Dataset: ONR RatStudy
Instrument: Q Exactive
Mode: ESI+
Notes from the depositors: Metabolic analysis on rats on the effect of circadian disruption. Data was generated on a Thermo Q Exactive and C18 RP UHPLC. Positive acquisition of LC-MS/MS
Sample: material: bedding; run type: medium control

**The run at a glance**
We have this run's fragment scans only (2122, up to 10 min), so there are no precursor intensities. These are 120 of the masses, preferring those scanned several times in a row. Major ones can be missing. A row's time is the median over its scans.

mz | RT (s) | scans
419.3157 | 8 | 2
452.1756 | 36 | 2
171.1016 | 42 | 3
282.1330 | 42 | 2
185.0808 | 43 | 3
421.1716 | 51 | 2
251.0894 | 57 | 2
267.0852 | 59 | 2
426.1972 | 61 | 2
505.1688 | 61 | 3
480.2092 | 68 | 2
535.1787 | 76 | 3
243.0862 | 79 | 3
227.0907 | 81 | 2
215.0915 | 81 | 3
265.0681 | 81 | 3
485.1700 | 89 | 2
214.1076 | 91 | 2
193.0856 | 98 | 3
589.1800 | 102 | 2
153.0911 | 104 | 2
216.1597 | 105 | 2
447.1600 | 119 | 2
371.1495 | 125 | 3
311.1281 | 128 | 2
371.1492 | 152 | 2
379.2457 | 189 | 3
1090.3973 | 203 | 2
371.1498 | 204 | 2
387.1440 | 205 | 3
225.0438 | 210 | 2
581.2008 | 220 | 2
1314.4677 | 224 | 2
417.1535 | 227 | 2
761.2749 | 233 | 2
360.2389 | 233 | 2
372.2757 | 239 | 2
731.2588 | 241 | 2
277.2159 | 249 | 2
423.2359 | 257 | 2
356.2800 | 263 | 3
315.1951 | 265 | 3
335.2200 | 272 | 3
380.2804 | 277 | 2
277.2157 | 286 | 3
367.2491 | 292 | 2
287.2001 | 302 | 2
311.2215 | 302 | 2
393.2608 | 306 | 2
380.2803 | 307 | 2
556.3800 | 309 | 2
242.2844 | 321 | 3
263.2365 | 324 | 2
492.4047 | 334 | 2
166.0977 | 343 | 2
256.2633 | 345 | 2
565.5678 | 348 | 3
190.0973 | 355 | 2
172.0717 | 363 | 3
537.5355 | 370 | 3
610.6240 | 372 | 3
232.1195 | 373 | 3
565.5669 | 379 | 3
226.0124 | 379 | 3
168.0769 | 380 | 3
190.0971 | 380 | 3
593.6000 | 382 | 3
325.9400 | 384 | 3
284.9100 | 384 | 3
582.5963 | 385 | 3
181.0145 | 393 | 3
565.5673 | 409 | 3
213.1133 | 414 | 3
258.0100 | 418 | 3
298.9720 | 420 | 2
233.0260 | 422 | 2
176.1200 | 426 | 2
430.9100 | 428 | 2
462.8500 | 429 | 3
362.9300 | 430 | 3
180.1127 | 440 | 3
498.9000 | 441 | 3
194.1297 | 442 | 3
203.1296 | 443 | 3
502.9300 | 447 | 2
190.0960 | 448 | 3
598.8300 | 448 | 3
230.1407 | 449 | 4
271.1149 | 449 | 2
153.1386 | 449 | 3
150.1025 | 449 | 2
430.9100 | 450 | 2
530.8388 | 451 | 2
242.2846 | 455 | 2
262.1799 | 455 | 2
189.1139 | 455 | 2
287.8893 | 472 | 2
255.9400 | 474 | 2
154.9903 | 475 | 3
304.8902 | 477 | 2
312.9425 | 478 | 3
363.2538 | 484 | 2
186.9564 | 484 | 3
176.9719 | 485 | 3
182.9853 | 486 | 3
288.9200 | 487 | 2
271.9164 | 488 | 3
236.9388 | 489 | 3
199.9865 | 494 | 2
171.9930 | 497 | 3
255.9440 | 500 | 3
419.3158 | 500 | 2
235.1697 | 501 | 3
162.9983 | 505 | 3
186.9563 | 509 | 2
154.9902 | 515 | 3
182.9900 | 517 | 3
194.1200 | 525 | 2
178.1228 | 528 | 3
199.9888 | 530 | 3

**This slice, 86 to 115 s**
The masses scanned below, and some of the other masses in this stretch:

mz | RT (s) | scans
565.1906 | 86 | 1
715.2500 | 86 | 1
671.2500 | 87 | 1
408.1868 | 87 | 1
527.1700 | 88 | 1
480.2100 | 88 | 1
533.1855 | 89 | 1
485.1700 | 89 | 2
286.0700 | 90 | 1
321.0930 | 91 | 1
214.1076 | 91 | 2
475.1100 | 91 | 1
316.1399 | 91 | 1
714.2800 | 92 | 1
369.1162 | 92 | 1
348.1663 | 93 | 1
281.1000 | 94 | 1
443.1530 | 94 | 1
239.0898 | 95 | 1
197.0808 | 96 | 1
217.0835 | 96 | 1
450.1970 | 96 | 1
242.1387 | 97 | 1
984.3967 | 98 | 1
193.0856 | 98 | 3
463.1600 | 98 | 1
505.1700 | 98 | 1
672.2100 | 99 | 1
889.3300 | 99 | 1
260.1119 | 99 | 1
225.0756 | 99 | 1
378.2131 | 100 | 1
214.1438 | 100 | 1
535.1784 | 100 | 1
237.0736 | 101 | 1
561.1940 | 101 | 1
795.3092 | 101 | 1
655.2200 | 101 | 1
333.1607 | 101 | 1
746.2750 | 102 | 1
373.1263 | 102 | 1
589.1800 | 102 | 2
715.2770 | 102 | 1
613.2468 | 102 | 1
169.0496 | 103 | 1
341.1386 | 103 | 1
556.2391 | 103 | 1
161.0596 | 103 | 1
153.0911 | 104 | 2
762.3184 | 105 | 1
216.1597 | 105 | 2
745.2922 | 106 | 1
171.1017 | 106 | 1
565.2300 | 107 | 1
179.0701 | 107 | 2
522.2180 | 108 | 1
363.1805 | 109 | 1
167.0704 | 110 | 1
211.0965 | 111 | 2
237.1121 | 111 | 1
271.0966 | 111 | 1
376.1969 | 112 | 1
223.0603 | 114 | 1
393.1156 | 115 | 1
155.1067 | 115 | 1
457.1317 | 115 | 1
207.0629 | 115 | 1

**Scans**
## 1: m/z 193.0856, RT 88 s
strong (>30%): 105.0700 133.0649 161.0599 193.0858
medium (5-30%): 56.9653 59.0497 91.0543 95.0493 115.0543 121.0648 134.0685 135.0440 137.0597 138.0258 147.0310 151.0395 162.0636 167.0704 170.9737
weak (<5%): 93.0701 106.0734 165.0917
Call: Assigned product ions: 161.0599 C10H9O2+, 133.0649 C9H9O+, 105.0700 C8H9+. Composition C11H13O3+; not identified further.

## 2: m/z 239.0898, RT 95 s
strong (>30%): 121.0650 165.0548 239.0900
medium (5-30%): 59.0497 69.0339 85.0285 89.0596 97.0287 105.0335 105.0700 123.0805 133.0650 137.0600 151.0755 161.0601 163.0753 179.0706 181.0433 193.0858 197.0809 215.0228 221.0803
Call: Neutral losses: H2O to 221.0803. Best ion formula, uncertain: C12H15O5+. The call may need more than this one scan.
Candidates for C12H14O5 [M+H]+, with the chance of each:
- 3-carboxy-4-methyl-5-propylene-2-furanpropanoic acid, CC=Cc1oc(CCC(=O)O)c(C(=O)O)c1C (25%)
- 3,4-dimethyl-5-carboxyethyl-2-furanacrylic acid, Cc1c(C=CC(=O)O)oc(CCC(=O)O)c1C (3%)
- other (72%)

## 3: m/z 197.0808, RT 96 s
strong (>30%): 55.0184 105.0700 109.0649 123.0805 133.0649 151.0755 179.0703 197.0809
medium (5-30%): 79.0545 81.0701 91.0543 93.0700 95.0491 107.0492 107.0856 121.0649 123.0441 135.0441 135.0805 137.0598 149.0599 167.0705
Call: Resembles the [M+H]+ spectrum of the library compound (CC(C(=O)O)=C1CCC2(C)CCC(=O)C(C)C2C1=O, m/z 265.1434); the precursor differs by -C5H8. Ion C10H13O4+, neutral C10H12O4. The scaffold is a hypothesis.

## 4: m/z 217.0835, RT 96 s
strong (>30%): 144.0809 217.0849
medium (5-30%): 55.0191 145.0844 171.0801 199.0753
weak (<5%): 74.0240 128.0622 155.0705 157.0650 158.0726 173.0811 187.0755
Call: Composition C11H14NaO3+; not identified further. Another ion of the same compound would help confirm this. Some main peaks are unassigned, so the spectrum may be mixed.

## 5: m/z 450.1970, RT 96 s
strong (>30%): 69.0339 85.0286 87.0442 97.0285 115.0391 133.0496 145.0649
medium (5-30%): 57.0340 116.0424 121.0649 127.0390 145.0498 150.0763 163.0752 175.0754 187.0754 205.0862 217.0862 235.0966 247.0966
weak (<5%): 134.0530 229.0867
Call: Fragments: 133.0496 C5H9O4+, 115.0391 C5H7O3+, 97.0285 C5H5O2+. [M+NH4]+ of C19H28O11: osmanthuside H, OCC1(O)COC(OCC2OC(OCCc3ccc(O)cc3)C(O)C(O)C2O)C1O, or an isomer much like it.

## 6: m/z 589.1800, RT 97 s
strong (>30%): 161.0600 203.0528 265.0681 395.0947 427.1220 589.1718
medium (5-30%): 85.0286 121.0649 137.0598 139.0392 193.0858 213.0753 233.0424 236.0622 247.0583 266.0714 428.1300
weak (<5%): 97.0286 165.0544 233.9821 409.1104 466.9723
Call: Low-mass fragments fit 139.0392 C7H7O3+, 85.0286 C4H5O2+. No formula scored well. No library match.

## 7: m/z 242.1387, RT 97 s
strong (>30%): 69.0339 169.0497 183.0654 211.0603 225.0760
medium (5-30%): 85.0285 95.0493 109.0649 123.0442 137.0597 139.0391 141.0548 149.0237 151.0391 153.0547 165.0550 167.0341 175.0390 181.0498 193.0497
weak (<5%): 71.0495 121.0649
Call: Neutral losses: C3H9N to 183.0654. Fragments: 183.0654 C9H11O4+, 169.0497 C8H9O4+. C12H20NO4+; most likely C12H16O4 as [M+NH4]+. No structure assigned.

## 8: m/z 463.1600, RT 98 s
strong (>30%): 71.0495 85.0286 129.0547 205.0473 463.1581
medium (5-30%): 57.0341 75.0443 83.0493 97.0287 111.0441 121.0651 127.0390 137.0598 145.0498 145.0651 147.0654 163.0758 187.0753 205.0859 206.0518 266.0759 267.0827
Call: Assigned product ions: 205.0473 C9H10NaO4+, 129.0547 C6H9O3+, 85.0286 C4H5O2+, 71.0495 C4H7O+. C21H28NaO10+; most likely C21H28O10 as [M+Na]+. No structure assigned.
Candidates for C21H28O10 [M+Na]+, with the chance of each:
- COc1cc(C(O)C(CO)Oc2c(OC)cc(C(O)C(O)CO)cc2OC)ccc1O (35%)
- other (65%)

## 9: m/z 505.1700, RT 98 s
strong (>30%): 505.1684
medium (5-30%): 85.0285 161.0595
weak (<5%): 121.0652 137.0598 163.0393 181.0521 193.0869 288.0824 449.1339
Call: Fragments: 193.0869 C11H13O3+, 163.0393 C9H7O3+, 161.0595 C10H9O2+, 137.0598 C8H9O2+, 121.0652 C8H9O+, 85.0285 C4H5O2+. Best ion formula, uncertain: C25H29O11+.
Candidates for C25H28O11 [M+H]+, with the chance of each:
- COc1ccc2c(c1OC)OCC(c1c(OC(C)=O)c(OC)c(OC)c(OC(C)=O)c1OC(C)=O)C2 (13%)
- other (87%)

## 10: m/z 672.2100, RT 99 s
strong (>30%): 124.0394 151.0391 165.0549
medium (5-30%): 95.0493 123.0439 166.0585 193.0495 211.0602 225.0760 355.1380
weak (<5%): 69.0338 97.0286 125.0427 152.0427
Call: Peaks explained: 165.0549 C9H9O3+, 151.0391 C8H7O3+, 124.0394 C6H6NO2+. Best ion formula, uncertain: C29H38NO17+.

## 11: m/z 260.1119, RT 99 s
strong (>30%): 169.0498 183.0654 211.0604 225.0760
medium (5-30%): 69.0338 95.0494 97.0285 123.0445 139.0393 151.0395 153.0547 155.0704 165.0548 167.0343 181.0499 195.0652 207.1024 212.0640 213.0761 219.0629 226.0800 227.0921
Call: Peaks explained: 225.0760 C11H13O5+, 211.0604 C10H11O5+, 183.0654 C9H11O4+, 181.0499 C9H9O4+, 169.0498 C8H9O4+, 167.0343 C8H7O4+. C11H18NO6+; most likely C11H14O6 as [M+NH4]+. No structure assigned.
Candidates for C11H14O6 [M+NH4]+, with the chance of each:
- Elenolic acid, COC(=O)C1=COC(C)C(C=O)C1CC(=O)O (13%)
- other (87%)

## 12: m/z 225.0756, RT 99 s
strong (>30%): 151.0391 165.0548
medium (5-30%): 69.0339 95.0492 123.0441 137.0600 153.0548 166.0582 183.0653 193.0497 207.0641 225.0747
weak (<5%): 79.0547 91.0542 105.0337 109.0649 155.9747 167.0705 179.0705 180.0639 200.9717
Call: Assigned ions: 165.0548 C9H9O3+, 151.0391 C8H7O3+. Composition C11H13O5+; not identified further.

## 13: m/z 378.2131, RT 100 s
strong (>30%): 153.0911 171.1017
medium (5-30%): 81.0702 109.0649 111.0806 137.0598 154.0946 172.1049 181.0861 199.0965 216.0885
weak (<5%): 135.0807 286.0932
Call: Low-mass fragments fit 81.0702 C6H9+. Candidate ion formulas, none certain: C17H32NO8+, score 0.44. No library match.

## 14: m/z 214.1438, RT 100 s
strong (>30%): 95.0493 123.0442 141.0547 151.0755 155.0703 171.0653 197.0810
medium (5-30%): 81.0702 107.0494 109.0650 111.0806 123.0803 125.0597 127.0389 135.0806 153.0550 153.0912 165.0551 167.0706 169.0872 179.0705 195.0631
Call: Neutral losses: C2H7N to 169.0872, C3H9N to 155.0703, C3H9NO2 to 123.0803. Assigned ions: 151.0755 C9H11O2+, 141.0547 C7H9O3+, 95.0493 C6H7O+. Best ion formula, uncertain: C11H20NO3+.

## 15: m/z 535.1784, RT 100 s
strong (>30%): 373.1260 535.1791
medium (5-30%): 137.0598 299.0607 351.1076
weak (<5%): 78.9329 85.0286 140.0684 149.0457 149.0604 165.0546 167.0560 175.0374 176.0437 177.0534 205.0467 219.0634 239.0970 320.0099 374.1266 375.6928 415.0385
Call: Fragment formulas: 373.1260 C18H22NaO7+, 299.0607 C9H15O11+, 137.0598 C8H9O2+. Composition C24H32NaO12+; not identified further.

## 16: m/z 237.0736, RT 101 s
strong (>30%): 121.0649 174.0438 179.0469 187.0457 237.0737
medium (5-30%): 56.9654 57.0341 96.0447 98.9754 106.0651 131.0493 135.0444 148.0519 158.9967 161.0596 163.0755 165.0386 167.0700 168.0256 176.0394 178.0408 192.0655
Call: Low-mass fragments fit 106.0651 C7H8N+, 96.0447 C5H6NO+, 57.0341 C3H5O+. Candidate ion formulas, none certain: C6H14N4O4P+, score 0.27. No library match.

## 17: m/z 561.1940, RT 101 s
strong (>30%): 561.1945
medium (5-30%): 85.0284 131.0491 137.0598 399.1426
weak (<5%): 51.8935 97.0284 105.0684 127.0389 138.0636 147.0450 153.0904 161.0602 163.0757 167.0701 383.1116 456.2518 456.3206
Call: Assigned product ions: 137.0598 C8H9O2+, 131.0491 C9H7O+, 85.0284 C4H5O2+. C26H34NaO12+; most likely C26H34O12 as [M+Na]+. No structure assigned.
Candidates for C26H34O12 [M+Na]+, with the chance of each:
- Olivil 4'-O-glucoside, COc1cc(C2OCC(O)(Cc3ccc(OC4OC(CO)C(O)C(O)C4O)c(OC)c3)C2CO)ccc1O (21%)
- olivil 4-O-glucopyranoside, COc1cc(CC2(O)COC(c3ccc(OC4OC(CO)C(O)C(O)C4O)c(OC)c3)C2CO)ccc1O (9%)
- other (70%)

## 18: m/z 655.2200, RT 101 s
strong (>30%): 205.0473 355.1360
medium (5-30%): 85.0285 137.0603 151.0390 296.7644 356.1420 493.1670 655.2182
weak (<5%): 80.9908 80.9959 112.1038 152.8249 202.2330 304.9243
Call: Neutral losses: C6H10O5 to 493.1670. Low-mass fragments fit 85.0285 C4H5O2+. Candidate ion formulas, none certain: C28H40NaO16+, score 0.29. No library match.

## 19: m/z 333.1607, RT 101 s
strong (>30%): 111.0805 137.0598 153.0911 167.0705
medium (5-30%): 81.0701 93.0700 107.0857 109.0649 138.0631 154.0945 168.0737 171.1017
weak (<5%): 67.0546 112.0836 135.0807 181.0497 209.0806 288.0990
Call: Low-mass fragments fit 107.0857 C8H11+, 93.0700 C7H9+, 81.0701 C6H9+. No formula scored well. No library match.

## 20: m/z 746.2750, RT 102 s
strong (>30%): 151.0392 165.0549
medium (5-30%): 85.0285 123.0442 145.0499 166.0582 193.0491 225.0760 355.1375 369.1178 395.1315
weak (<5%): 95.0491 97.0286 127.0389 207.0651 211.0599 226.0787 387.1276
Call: Fragment formulas: 225.0760 C11H13O5+, 193.0491 C10H9O4+, 165.0549 C9H9O3+, 151.0392 C8H7O3+. C29H48NO21+; most likely C29H44O21 as [M+NH4]+. No structure assigned. Class: Prenol lipids.

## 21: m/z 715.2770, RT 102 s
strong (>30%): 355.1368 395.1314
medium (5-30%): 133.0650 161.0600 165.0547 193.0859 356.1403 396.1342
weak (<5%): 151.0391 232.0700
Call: Candidate ion formulas, none certain: C28H47N2O19+, score 0.13. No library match.

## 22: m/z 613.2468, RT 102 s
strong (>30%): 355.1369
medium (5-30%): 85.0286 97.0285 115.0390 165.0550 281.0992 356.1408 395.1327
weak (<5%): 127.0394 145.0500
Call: Low-mass fragments fit 115.0390 C5H7O3+, 85.0286 C4H5O2+. No formula scored well. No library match.

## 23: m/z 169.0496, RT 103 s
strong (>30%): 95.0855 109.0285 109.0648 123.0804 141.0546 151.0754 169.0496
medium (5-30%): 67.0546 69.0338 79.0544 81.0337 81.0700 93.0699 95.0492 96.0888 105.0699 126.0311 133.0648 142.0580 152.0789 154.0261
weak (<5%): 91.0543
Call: Neutral losses: CO to 141.0546, C2H4O2 to 109.0285. Assigned ions: 141.0546 C7H9O3+, 109.0285 C6H5O2+. C8H9O4+; most likely C8H8O4 as [M+H]+. No structure assigned.

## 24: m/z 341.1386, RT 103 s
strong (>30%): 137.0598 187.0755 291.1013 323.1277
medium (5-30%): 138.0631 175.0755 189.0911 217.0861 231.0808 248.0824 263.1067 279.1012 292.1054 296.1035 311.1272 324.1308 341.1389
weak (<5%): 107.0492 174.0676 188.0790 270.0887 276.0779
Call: Fragments: 291.1013 C19H15O3+, 137.0598 C8H9O2+. Composition C20H21O5+; not identified further.

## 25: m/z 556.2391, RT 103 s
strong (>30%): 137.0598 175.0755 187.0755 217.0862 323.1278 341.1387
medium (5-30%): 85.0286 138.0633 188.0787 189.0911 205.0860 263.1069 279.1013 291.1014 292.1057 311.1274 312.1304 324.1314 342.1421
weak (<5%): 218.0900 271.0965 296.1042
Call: Elutes with scan 17, and the two masses fit one molecule, C26H34O12, as [M+Na]+ there and [M+NH4]+ here. Assigned ions: 187.0755 C12H11O2+, 137.0598 C8H9O2+. [M+NH4]+ of C26H34O12: COc1cc(C(O)C2COC(c3ccc(OC4OC(CO)C(O)C(O)C4O)c(OC)c3)C2CO)ccc1O, or an isomer much like it.
Candidates for C26H34O12 [M+NH4]+, with the chance of each:
- olivil 4-O-glucopyranoside, COc1cc(CC2(O)COC(c3ccc(OC4OC(CO)C(O)C(O)C4O)c(OC)c3)C2CO)ccc1O (8%)
- COc1cc(C(O)C2COC(c3ccc(OC4OC(CO)C(O)C(O)C4O)c(OC)c3)C2CO)ccc1O (8%)
- Olivil 4'-O-glucoside, COc1cc(C2OCC(O)(Cc3ccc(OC4OC(CO)C(O)C(O)C4O)c(OC)c3)C2CO)ccc1O (6%)
- COc1cc2c(cc1O)CC(O)(CO)C(CO)C2c1ccc(OC2OC(CO)C(O)C(O)C2O)c(OC)c1 (5%)
- Tanegoside (Not validated), COc1cc(C2OCC(C(OC3OC(CO)C(O)C(O)C3O)c3ccc(O)c(OC)c3)C2CO)ccc1O (4%)
- other (69%)

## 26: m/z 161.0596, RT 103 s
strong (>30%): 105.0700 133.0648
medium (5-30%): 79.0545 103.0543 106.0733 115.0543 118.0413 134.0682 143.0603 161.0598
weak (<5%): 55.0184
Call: Fragments: 133.0648 C9H9O+, 105.0700 C8H9+. Composition C10H9O2+; not identified further.

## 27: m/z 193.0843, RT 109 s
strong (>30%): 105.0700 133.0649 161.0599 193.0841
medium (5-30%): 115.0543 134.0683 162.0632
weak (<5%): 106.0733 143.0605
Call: Low-mass fragments fit 115.0543 C9H7+, 105.0700 C8H9+. No formula scored well. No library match.

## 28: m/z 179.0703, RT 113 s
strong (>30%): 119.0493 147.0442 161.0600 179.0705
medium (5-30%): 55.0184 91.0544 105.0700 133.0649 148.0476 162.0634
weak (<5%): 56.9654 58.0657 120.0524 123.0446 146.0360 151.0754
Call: The precursor loses H2O (water) to 161.0600, CH4O (methanol) to 147.0442. Diagnostic: 147.0442 coumaroyl acylium. Level 2: Coniferyl aldehyde | C10H10O3 | [M+H]+ | O=CC=Cc1ccc(O)c(OC)c1

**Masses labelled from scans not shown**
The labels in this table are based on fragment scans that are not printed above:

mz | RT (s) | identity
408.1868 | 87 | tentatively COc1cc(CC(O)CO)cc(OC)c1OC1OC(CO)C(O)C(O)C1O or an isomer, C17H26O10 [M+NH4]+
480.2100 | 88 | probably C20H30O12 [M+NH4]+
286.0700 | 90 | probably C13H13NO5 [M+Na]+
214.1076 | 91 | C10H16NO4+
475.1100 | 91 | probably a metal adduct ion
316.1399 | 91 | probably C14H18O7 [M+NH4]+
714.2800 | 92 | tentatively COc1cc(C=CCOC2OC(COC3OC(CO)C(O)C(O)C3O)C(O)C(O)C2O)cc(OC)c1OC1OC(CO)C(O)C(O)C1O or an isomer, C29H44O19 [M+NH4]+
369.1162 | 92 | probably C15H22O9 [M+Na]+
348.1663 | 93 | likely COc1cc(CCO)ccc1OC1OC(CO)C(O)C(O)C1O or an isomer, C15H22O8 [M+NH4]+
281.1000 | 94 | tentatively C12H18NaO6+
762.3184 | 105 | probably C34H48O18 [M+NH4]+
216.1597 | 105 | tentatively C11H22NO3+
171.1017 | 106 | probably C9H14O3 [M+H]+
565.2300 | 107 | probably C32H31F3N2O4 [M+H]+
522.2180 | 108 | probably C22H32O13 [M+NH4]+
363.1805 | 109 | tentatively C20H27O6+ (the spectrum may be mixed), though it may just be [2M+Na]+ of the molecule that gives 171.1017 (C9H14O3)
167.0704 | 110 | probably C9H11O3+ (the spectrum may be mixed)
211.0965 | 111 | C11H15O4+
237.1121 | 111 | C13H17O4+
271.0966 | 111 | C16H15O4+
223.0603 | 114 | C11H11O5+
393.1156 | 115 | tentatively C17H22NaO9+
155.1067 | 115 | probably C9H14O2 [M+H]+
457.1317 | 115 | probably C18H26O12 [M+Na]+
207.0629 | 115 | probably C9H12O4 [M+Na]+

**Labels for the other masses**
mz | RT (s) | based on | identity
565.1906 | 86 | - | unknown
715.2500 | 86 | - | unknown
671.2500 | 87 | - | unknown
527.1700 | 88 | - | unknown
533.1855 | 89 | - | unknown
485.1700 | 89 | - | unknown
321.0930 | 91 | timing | probably [M+Na]+ of the molecule that gives 316.1399 (C14H18O7)
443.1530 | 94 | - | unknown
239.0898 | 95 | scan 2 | tentatively C12H15O5+
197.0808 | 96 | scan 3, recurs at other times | probably C10H12O4 [M+H]+ (perhaps background, or a peak's tail)
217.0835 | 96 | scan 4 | probably C11H14NaO3+ (the spectrum may be mixed)
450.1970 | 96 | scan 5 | osmanthuside H or an isomer, C19H28O11 [M+NH4]+
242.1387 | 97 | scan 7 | probably C12H16O4 [M+NH4]+
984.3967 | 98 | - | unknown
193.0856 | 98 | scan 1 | C11H13O3+
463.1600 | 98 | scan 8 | probably C21H28O10 [M+Na]+
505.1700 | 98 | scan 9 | tentatively C25H29O11+
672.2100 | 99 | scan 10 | tentatively C29H38NO17+
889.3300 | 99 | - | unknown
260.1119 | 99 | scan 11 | probably C11H14O6 [M+NH4]+
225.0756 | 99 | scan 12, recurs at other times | C11H13O5+ (perhaps background, or a peak's tail)
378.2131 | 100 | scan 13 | unknown
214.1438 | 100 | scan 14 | tentatively C11H20NO3+
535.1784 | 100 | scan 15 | C24H32NaO12+
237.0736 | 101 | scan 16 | unknown
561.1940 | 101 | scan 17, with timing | probably [M+Na]+ of the molecule that gives 556.2391 (C26H34O12)
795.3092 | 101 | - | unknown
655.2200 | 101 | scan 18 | unknown
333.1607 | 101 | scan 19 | unknown
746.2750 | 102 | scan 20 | probably C29H44O21 [M+NH4]+
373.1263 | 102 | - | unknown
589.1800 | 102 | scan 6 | unknown
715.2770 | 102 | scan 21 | unknown
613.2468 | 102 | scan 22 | unknown
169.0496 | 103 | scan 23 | probably C8H8O4 [M+H]+
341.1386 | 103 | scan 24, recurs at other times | C20H21O5+ (perhaps background, or a peak's tail)
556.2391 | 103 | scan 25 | COc1cc(C(O)C2COC(c3ccc(OC4OC(CO)C(O)C(O)C4O)c(OC)c3)C2CO)ccc1O or an isomer, C26H34O12 [M+NH4]+
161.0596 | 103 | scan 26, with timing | probably [M+H-H2O]+ of the molecule that gives 179.0701 (putatively Coniferyl aldehyde)
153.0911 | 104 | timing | probably [M+H-H2O]+ of the molecule that gives 171.1017 (C9H14O3)
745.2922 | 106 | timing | probably [M+H]+ of the molecule that gives 762.3184 (C34H48O18)
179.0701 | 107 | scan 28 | putatively Coniferyl aldehyde, C10H10O3 [M+H]+
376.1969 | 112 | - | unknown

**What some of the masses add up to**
- At 91 s, 2 masses probably come from one molecule, C14H18O7: 316.1399 [M+NH4]+ and 321.0930 [M+Na]+.
- At 103 s, 2 masses probably come from one molecule, COc1cc(C(O)C2COC(c3ccc(OC4OC(CO)C(O)C(O)C4O)c(OC)c3)C2CO)ccc1O or an isomer (C26H34O12): 556.2391 [M+NH4]+ and 561.1940 [M+Na]+.
- At 105 s, 2 masses probably come from one molecule, C34H48O18: 762.3184 [M+NH4]+ and 745.2922 [M+H]+.
- At 106 s, 2 masses probably come from one molecule, C9H14O3: 171.1017 [M+H]+ and 153.0911 [M+H-H2O]+.
- At 107 s, 2 masses probably come from one molecule, putatively Coniferyl aldehyde (C10H10O3): 179.0701 [M+H]+ and 161.0596 [M+H-H2O]+.